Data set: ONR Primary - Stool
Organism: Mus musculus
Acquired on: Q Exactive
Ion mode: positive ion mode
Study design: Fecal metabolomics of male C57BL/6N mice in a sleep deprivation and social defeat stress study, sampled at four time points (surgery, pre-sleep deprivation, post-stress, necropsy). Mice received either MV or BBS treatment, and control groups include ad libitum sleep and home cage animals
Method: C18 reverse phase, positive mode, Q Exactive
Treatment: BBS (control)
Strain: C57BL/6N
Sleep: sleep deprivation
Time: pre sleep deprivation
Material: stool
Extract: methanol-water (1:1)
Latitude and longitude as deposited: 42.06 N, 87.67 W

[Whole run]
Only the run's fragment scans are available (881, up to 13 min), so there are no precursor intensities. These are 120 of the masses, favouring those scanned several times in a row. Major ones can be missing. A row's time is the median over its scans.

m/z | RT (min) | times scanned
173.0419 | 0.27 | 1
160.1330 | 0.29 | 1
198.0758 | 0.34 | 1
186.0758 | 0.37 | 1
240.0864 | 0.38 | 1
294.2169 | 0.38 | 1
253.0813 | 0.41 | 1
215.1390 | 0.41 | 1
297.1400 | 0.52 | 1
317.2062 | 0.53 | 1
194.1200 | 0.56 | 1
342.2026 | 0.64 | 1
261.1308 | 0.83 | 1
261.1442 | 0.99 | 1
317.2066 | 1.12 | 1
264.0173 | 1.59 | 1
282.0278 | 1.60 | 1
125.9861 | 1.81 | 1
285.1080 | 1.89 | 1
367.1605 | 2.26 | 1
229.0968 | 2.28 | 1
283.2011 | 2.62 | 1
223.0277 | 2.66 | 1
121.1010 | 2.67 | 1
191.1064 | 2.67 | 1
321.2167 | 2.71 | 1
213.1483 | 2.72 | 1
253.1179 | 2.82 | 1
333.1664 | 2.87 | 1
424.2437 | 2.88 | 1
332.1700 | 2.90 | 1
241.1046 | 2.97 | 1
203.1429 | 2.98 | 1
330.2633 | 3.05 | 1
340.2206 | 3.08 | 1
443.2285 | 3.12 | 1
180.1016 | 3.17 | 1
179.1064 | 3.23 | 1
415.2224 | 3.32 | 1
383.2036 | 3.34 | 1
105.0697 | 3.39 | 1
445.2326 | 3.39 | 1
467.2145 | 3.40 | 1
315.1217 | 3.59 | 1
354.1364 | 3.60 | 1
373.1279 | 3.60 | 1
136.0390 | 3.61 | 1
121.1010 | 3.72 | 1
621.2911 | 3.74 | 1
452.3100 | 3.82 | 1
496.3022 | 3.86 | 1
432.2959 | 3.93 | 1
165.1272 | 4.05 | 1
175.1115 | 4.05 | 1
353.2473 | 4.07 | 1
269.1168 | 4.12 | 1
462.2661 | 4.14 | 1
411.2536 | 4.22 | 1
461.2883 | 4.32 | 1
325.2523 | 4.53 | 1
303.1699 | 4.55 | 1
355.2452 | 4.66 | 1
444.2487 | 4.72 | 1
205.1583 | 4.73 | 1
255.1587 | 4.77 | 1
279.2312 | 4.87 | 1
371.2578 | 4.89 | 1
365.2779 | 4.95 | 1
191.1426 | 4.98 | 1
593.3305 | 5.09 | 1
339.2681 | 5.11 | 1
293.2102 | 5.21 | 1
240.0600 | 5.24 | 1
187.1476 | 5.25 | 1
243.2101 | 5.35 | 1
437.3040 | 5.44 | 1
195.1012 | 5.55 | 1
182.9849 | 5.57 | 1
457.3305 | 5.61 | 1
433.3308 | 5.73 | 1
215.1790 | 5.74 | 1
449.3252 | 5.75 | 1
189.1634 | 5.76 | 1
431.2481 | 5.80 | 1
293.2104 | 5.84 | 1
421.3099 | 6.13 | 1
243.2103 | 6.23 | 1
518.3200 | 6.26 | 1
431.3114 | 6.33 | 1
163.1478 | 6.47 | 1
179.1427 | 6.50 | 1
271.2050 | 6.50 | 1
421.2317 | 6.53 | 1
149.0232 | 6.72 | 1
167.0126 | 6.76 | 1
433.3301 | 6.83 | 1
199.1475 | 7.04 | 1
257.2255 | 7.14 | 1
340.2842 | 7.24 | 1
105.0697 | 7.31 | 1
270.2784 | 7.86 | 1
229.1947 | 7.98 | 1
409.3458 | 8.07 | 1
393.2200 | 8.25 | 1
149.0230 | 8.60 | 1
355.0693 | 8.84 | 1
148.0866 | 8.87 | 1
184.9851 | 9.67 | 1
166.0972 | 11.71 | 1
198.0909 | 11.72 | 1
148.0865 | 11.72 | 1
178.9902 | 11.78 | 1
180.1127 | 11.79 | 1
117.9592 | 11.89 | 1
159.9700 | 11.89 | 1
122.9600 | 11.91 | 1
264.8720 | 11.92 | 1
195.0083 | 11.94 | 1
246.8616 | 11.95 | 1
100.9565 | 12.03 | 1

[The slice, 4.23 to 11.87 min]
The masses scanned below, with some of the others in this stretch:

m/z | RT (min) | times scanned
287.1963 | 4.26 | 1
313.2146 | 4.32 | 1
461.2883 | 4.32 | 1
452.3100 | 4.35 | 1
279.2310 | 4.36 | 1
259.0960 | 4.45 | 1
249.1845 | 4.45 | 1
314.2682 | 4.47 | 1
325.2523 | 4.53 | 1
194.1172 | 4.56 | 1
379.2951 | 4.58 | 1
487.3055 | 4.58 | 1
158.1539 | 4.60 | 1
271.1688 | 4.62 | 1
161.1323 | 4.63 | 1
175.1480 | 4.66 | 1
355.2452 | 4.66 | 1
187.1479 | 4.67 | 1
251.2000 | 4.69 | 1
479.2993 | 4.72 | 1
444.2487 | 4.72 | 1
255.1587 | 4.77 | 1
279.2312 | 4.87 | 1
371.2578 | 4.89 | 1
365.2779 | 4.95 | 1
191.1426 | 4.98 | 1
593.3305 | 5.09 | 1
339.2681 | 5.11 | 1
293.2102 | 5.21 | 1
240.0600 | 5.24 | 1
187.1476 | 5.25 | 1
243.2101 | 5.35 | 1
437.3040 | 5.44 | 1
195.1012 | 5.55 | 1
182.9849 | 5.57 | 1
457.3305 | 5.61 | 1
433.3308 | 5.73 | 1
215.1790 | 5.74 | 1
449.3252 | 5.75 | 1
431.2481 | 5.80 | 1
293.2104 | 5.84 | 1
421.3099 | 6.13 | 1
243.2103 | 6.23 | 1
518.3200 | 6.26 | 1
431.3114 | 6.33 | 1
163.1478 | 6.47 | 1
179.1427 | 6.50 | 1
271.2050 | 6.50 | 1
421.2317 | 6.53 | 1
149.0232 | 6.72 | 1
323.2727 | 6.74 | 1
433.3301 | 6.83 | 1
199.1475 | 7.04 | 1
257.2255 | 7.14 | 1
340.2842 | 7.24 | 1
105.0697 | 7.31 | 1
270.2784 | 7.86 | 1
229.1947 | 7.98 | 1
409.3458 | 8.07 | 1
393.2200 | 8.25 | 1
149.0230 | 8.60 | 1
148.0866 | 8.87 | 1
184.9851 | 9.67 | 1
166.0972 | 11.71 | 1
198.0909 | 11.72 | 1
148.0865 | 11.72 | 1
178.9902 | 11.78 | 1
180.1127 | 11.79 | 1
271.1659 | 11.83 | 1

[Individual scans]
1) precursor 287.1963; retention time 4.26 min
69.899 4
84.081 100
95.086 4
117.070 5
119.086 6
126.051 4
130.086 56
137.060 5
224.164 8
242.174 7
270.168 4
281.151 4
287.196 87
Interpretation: C14H27N2O4+; most likely C14H26N2O4 as [M+H]+. No structure assigned. Estimated probability 0.84.
Assigned peaks: 84.081: C5H10N+ | 95.086: C7H11+ | 117.070: C9H9+ | 119.086: C9H11+ | 130.086: C6H12NO2+ | 137.060: C8H9O2+ | 224.164: C13H22NO2+ | 287.196: C14H27N2O4+ precursor

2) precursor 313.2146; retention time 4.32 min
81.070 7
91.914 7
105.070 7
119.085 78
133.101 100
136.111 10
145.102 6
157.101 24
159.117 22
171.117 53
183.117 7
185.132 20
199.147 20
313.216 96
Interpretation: Ion formula C21H29O2+; adduct and structure open. Estimated probability 0.95.
Assigned peaks: 81.070: C6H9+ | 105.070: C8H9+ | 119.085: C9H11+ | 133.101: C10H13+ | 145.102: C11H13+ | 157.101: C12H13+ | 159.117: C12H15+ | 171.117: C13H15+ | 183.117: C14H15+ | 185.132: C14H17+ | 199.147: C15H19+ | 313.216: C21H29O2+ precursor

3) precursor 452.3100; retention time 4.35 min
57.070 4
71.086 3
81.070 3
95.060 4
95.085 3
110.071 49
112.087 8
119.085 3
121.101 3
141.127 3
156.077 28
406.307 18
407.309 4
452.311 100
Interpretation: C24H42N3O5+; most likely C24H41N3O5 as [M+H]+. No structure assigned. Estimated probability 0.93.
Candidates for C24H41N3O5 [M+H]+, with the chance of each: O=C(O)CCCCCCCCCCCCCCCCC(=O)NC(Cc1cnc[nH]1)C(=O)O (in silico) (0.12) | O=C(CCCCCCCC1OC1CCCCCCCCO)NC(Cc1cnc[nH]1)C(=O)O (in silico) (0.04) | not listed (0.84)
Assigned peaks: 57.070: C4H9+ | 71.086: C5H11+ | 81.070: C6H9+ | 95.060: C5H7N2+ | 95.085: C7H11+ | 110.071: C5H8N3+ | 112.087: C5H10N3+ | 119.085: C9H11+ | 121.101: C9H13+ | 141.127: C9H17O+ | 156.077: C6H10N3O2+ | 406.307: C23H40N3O3+ | 452.311: C24H42N3O5+ precursor

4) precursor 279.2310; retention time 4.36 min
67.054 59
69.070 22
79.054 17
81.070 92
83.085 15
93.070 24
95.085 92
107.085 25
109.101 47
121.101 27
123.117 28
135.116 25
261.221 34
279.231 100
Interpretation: Ion formula C18H31O2+; adduct and structure open. Estimated probability 1.00.
Assigned peaks: 67.054: C5H7+ | 69.070: C5H9+ | 79.054: C6H7+ | 81.070: C6H9+ | 83.085: C6H11+ | 93.070: C7H9+ | 95.085: C7H11+ | 107.085: C8H11+ | 109.101: C8H13+ | 121.101: C9H13+ | 123.117: C9H15+ | 135.116: C10H15+ | 261.221: C18H29O+ | 279.231: C18H31O2+ precursor

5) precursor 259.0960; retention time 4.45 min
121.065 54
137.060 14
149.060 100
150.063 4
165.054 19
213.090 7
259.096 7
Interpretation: Best structure, with high confidence: O-Desmethylangolensin, CC(C(=O)c1ccc(O)cc1O)c1ccc(O)cc1 (C15H14O4, [M+H]+). Estimated probability 0.97. Class: Stilbenes.
Candidates for C15H14O4 [M+H]+, with the chance of each: O-Desmethylangolensin, CC(C(=O)c1ccc(O)cc1O)c1ccc(O)cc1 (0.97) | not listed (0.03)
Assigned peaks: 121.065: C8H9O+ | 137.060: C8H9O2+ | 149.060: C9H9O2+ | 165.054: C9H9O3+ | 213.090: C14H13O2+ | 259.096: C15H15O4+ precursor

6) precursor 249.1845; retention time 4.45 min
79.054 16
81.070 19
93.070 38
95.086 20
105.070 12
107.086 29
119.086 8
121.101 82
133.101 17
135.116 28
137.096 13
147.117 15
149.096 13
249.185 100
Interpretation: Ion formula C16H25O2+; adduct and structure open. Estimated probability 1.00.
Assigned peaks: 79.054: C6H7+ | 81.070: C6H9+ | 93.070: C7H9+ | 95.086: C7H11+ | 105.070: C8H9+ | 107.086: C8H11+ | 119.086: C9H11+ | 121.101: C9H13+ | 133.101: C10H13+ | 135.116: C10H15+ | 137.096: C9H13O+ | 147.117: C11H15+ | 149.096: C10H13O+ | 249.185: C16H25O2+ precursor

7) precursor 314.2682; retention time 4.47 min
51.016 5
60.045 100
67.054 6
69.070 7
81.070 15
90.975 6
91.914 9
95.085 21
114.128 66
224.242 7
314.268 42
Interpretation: Ion formula C18H36NO3+; adduct and structure open. Estimated probability 0.97.
Assigned peaks: 60.045: C2H6NO+ | 67.054: C5H7+ | 69.070: C5H9+ | 81.070: C6H9+ | 95.085: C7H11+ | 114.128: C7H16N+ | 314.268: C18H36NO3+ precursor

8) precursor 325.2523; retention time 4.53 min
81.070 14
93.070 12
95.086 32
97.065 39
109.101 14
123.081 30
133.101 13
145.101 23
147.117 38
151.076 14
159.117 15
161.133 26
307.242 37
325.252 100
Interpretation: C23H33O+; most likely C23H32O as [M+H]+. No structure assigned. Estimated probability 0.76.
Candidates, with the chance of each: C=C(C)C1CCC2C3C=C(C)C4=CC(=O)CCC4(C)C3CCC12C as [M+H]+ (0.23) | C=CC1CC2=CCC3C4CCC(=O)C4(C)CCC3C2(C)CC1C=C as [M+H]+ (0.16) | CC(=O)C1C(C)CC2C3CC(C)C4=CC(=O)CCC4(C)C3CCC21C as [M+H-H2O]+ (0.07) | not listed (0.54)
Assigned peaks: 81.070: C6H9+ | 93.070: C7H9+ | 95.086: C7H11+ | 97.065: C6H9O+ | 109.101: C8H13+ | 123.081: C8H11O+ | 133.101: C10H13+ | 145.101: C11H13+ | 147.117: C11H15+ | 159.117: C12H15+ | 161.133: C12H17+ | 307.242: C23H31+ | 325.252: C23H33O+ precursor

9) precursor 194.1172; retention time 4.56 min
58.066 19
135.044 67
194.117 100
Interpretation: Ion formula C11H16NO2+; adduct and structure open. Estimated probability 1.00.
Assigned peaks: 58.066: C3H8N+ | 135.044: C8H7O2+ | 194.117: C11H16NO2+ precursor

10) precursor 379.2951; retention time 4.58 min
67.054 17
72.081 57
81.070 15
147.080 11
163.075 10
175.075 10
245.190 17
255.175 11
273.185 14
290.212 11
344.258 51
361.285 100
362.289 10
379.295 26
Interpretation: C22H39N2O3+; most likely C22H38N2O3 as [M+H]+. No structure assigned. Estimated probability 0.89.
Assigned peaks: 67.054: C5H7+ | 72.081: C4H10N+ | 81.070: C6H9+ | 147.080: C10H11O+ | 163.075: C10H11O2+ | 175.075: C11H11O2+ | 245.190: C17H25O+ | 290.212: C18H28NO2+ | 344.258: C22H34NO2+ | 361.285: C22H37N2O2+ | 379.295: C22H39N2O3+ precursor

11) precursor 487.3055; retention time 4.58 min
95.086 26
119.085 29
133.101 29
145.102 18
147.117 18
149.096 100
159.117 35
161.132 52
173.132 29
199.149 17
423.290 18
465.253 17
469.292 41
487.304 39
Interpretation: Ion formula C29H43O6+; adduct and structure open. Estimated probability 1.00.
Assigned peaks: 95.086: C7H11+ | 119.085: C9H11+ | 133.101: C10H13+ | 145.102: C11H13+ | 147.117: C11H15+ | 149.096: C10H13O+ | 159.117: C12H15+ | 161.132: C12H17+ | 173.132: C13H17+ | 199.149: C15H19+ | 423.290: C28H39O3+ | 469.292: C29H41O5+ | 487.304: C29H43O6+ precursor

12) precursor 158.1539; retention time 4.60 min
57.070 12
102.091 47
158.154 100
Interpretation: C9H20NO+; most likely C9H19NO as [M+H]+. No structure assigned. Estimated probability 0.98.
Assigned peaks: 57.070: C4H9+ | 102.091: C5H12NO+ | 158.154: C9H20NO+ precursor

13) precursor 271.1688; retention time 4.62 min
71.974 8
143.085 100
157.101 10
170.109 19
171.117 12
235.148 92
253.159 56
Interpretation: Ion formula C18H23O2+; adduct and structure open. Estimated probability 0.99.
Assigned peaks: 143.085: C11H11+ | 157.101: C12H13+ | 170.109: C13H14+• | 171.117: C13H15+ | 235.148: C18H19+ | 253.159: C18H21O+

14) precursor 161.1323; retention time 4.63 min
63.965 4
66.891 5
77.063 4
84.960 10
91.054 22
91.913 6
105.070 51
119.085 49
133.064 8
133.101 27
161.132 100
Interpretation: Ion formula C12H17+; adduct and structure open. Estimated probability 1.00.
Candidates for C12H18O [M+H-H2O]+, with the chance of each: CC1(C)C2CC=C(C3(O)CC3)C1C2 (0.06) | 2-ethenyl-6-ethylidenebicyclo[2.2.2]octan-2-ol, C=CC1(O)CC2CCC1C(=CC)C2 (0.06) | not listed (0.88)
Assigned peaks: 91.054: C7H7+ | 105.070: C8H9+ | 119.085: C9H11+ | 133.101: C10H13+ | 161.132: C12H17+ precursor

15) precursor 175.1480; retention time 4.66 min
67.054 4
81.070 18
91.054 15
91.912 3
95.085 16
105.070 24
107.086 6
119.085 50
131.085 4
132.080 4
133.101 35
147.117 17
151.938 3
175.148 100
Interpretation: Ion formula C13H19+; adduct and structure open. Estimated probability 1.00.
Assigned peaks: 67.054: C5H7+ | 81.070: C6H9+ | 91.054: C7H7+ | 95.085: C7H11+ | 105.070: C8H9+ | 107.086: C8H11+ | 119.085: C9H11+ | 131.085: C10H11+ | 133.101: C10H13+ | 147.117: C11H15+ | 175.148: C13H19+ precursor

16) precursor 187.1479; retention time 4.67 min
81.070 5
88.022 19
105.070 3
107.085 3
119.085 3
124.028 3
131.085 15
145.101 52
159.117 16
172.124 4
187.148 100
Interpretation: Ion formula C14H19+; adduct and structure open. Estimated probability 1.00.
Assigned peaks: 81.070: C6H9+ | 105.070: C8H9+ | 107.085: C8H11+ | 119.085: C9H11+ | 131.085: C10H11+ | 145.101: C11H13+ | 159.117: C12H15+ | 187.148: C14H19+ precursor

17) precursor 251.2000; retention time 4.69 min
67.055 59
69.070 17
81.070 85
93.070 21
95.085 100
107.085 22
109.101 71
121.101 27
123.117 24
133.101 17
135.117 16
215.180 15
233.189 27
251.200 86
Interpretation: Ion formula C16H27O2+; adduct and structure open. Estimated probability 1.00.
Assigned peaks: 67.055: C5H7+ | 69.070: C5H9+ | 81.070: C6H9+ | 93.070: C7H9+ | 95.085: C7H11+ | 107.085: C8H11+ | 109.101: C8H13+ | 121.101: C9H13+ | 123.117: C9H15+ | 133.101: C10H13+ | 135.117: C10H15+ | 215.180: C16H23+ | 233.189: C16H25O+ | 251.200: C16H27O2+ precursor

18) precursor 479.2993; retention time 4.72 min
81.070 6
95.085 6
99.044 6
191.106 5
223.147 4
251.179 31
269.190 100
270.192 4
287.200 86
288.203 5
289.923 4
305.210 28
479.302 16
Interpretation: C27H43O7+; most likely C27H42O7 as [M+H]+. No structure assigned. Estimated probability 0.96.
Assigned peaks: 81.070: C6H9+ | 95.085: C7H11+ | 99.044: C5H7O2+ | 191.106: C12H15O2+ | 223.147: C17H19+ | 251.179: C19H23+ | 269.190: C19H25O+ | 287.200: C19H27O2+ | 305.210: C19H29O3+ | 479.302: C27H43O7+ precursor

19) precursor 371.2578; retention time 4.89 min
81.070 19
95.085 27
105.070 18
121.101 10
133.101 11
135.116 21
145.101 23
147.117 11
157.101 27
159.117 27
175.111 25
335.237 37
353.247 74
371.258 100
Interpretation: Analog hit: Muricholic acid | CC(CCC(=O)O)C1CCC2C3C(O)C(O)C4CC(O)CCC4(C)C3CCC12C | [M+H-2H2O]+ | delta -2.0157 | -H2. Ion formula C24H35O3+. The formula is firmer than the structure.
Assigned peaks: 81.070: C6H9+ | 95.085: C7H11+ | 105.070: C8H9+ | 121.101: C9H13+ | 133.101: C10H13+ | 135.116: C10H15+ | 145.101: C11H13+ | 147.117: C11H15+ | 157.101: C12H13+ | 159.117: C12H15+ | 175.111: C12H15O+ | 335.237: C24H31O+ | 353.247: C24H33O2+ | 371.258: C24H35O3+ precursor

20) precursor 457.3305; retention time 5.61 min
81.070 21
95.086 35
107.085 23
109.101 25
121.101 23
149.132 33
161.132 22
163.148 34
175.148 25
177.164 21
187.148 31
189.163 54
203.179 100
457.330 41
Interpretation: C29H45O4+; most likely C29H44O4 as [M+H]+. No structure assigned. Estimated probability 0.86.
Assigned peaks: 81.070: C6H9+ | 95.086: C7H11+ | 107.085: C8H11+ | 109.101: C8H13+ | 121.101: C9H13+ | 149.132: C11H17+ | 161.132: C12H17+ | 163.148: C12H19+ | 175.148: C13H19+ | 177.164: C13H21+ | 187.148: C14H19+ | 189.163: C14H21+ | 203.179: C15H23+ | 457.330: C29H45O4+ precursor

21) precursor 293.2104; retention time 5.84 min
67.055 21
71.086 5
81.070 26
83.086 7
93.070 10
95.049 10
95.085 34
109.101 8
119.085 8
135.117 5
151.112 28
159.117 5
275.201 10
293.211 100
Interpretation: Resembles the [M+H-H2O]+ spectrum of FA 17:2;O (m/z 265.2162); the precursor differs by +CO. Ion formula C18H29O3+. Treat the relationship as a lead only.
Assigned peaks: 67.055: C5H7+ | 71.086: C5H11+ | 81.070: C6H9+ | 83.086: C6H11+ | 93.070: C7H9+ | 95.049: C6H7O+ | 95.085: C7H11+ | 109.101: C8H13+ | 119.085: C9H11+ | 135.117: C10H15+ | 151.112: C10H15O+ | 159.117: C12H15+ | 293.211: C18H29O3+ precursor

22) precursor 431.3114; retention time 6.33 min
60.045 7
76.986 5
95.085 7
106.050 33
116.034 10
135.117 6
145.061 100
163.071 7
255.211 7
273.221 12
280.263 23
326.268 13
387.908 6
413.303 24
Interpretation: C22H43N2O6+; most likely C22H42N2O6 as [M+H]+. No structure assigned. Estimated probability 0.96.
Assigned peaks: 60.045: C2H6NO+ | 95.085: C7H11+ | 106.050: C3H8NO3+ | 116.034: C4H6NO3+ | 135.117: C10H15+ | 145.061: C5H9N2O3+ | 163.071: C5H11N2O4+ | 255.211: C19H27+ | 273.221: C19H29O+ | 280.263: C18H34NO+ | 326.268: C19H36NO3+

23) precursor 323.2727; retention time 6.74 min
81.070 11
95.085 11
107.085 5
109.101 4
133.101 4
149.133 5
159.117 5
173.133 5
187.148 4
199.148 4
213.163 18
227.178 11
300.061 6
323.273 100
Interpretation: Ion formula C24H35+; adduct and structure open. Estimated probability 0.94.
Assigned peaks: 81.070: C6H9+ | 95.085: C7H11+ | 107.085: C8H11+ | 109.101: C8H13+ | 133.101: C10H13+ | 149.133: C11H17+ | 159.117: C12H15+ | 173.133: C13H17+ | 187.148: C14H19+ | 199.148: C15H19+ | 213.163: C16H21+ | 227.178: C17H23+ | 323.273: C24H35+ precursor

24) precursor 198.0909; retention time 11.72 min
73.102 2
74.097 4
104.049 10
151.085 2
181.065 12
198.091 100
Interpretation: C13H12NO+; most likely C13H11NO as [M+H]+. No structure assigned. Estimated probability 0.96.
Candidates for C13H11NO [M+H]+, with the chance of each: 2-(phenyliminomethyl)phenol, Oc1ccccc1C=Nc1ccccc1 (0.39) | not listed (0.61)
Assigned peaks: 104.049: C7H6N+ | 181.065: C13H9O+ | 198.091: C13H12NO+ precursor

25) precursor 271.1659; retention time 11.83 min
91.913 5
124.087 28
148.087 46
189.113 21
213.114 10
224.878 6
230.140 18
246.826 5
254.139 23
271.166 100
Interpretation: Ion formula probably C14H19N6+. Estimated probability 0.58.
Assigned peaks: 124.087: C6H10N3+ | 148.087: C8H10N3+ | 189.113: C10H13N4+ | 213.114: C12H13N4+ | 230.140: C12H16N5+ | 254.139: C14H16N5+ | 271.166: C14H19N6+ precursor

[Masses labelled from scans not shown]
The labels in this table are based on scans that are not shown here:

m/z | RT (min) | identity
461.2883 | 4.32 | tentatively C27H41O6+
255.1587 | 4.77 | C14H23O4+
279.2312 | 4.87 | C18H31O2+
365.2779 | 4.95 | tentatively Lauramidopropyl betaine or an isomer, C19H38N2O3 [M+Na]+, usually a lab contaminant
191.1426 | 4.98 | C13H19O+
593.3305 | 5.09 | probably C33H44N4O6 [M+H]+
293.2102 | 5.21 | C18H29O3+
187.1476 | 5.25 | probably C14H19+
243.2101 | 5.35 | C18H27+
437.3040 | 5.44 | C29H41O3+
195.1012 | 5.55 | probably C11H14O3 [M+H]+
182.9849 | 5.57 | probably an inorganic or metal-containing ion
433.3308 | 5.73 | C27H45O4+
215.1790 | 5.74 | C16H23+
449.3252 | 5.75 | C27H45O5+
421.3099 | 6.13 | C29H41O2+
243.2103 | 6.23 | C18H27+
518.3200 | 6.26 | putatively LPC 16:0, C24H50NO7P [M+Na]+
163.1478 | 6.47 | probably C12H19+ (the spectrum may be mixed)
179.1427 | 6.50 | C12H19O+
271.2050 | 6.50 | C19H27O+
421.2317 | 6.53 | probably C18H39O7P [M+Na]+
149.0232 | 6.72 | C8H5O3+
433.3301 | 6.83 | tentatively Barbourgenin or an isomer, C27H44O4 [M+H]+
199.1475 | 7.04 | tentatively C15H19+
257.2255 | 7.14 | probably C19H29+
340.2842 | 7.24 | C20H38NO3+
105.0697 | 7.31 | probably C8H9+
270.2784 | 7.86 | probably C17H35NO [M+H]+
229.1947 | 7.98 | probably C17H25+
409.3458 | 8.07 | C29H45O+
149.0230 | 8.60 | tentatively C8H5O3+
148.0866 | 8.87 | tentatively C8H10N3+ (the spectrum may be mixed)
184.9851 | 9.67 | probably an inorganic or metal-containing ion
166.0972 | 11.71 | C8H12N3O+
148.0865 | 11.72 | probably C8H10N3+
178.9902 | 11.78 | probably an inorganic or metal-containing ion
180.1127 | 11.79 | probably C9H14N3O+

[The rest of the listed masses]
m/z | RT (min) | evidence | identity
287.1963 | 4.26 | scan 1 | probably C14H26N2O4 [M+H]+
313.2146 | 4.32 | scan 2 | C21H29O2+
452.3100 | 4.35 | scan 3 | probably C24H41N3O5 [M+H]+
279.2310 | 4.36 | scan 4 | C18H31O2+
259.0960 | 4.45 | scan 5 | O-Desmethylangolensin, C15H14O4 [M+H]+
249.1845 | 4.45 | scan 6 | C16H25O2+
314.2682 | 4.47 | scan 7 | C18H36NO3+
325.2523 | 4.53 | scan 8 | probably C23H32O [M+H]+
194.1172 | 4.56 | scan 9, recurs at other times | C11H16NO2+ (perhaps background, or a peak's tail)
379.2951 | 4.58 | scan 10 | probably C22H38N2O3 [M+H]+
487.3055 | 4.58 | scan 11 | C29H43O6+
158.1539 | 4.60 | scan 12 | probably C9H19NO [M+H]+
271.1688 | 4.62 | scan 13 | C18H23O2+
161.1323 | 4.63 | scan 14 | C12H17+
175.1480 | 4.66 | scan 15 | C13H19+
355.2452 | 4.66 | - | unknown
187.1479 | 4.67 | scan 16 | C14H19+
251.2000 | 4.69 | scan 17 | C16H27O2+
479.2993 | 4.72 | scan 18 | probably C27H42O7 [M+H]+
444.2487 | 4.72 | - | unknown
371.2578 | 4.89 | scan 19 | C24H35O3+
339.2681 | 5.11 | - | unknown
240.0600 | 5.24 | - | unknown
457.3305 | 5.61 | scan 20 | probably C29H44O4 [M+H]+
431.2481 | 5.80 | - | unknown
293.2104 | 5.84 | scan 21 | C18H29O3+
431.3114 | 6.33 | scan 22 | probably C22H42N2O6 [M+H]+
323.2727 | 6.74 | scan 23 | C24H35+
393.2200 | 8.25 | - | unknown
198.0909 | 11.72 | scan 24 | probably C13H11NO [M+H]+
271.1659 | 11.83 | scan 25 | tentatively C14H19N6+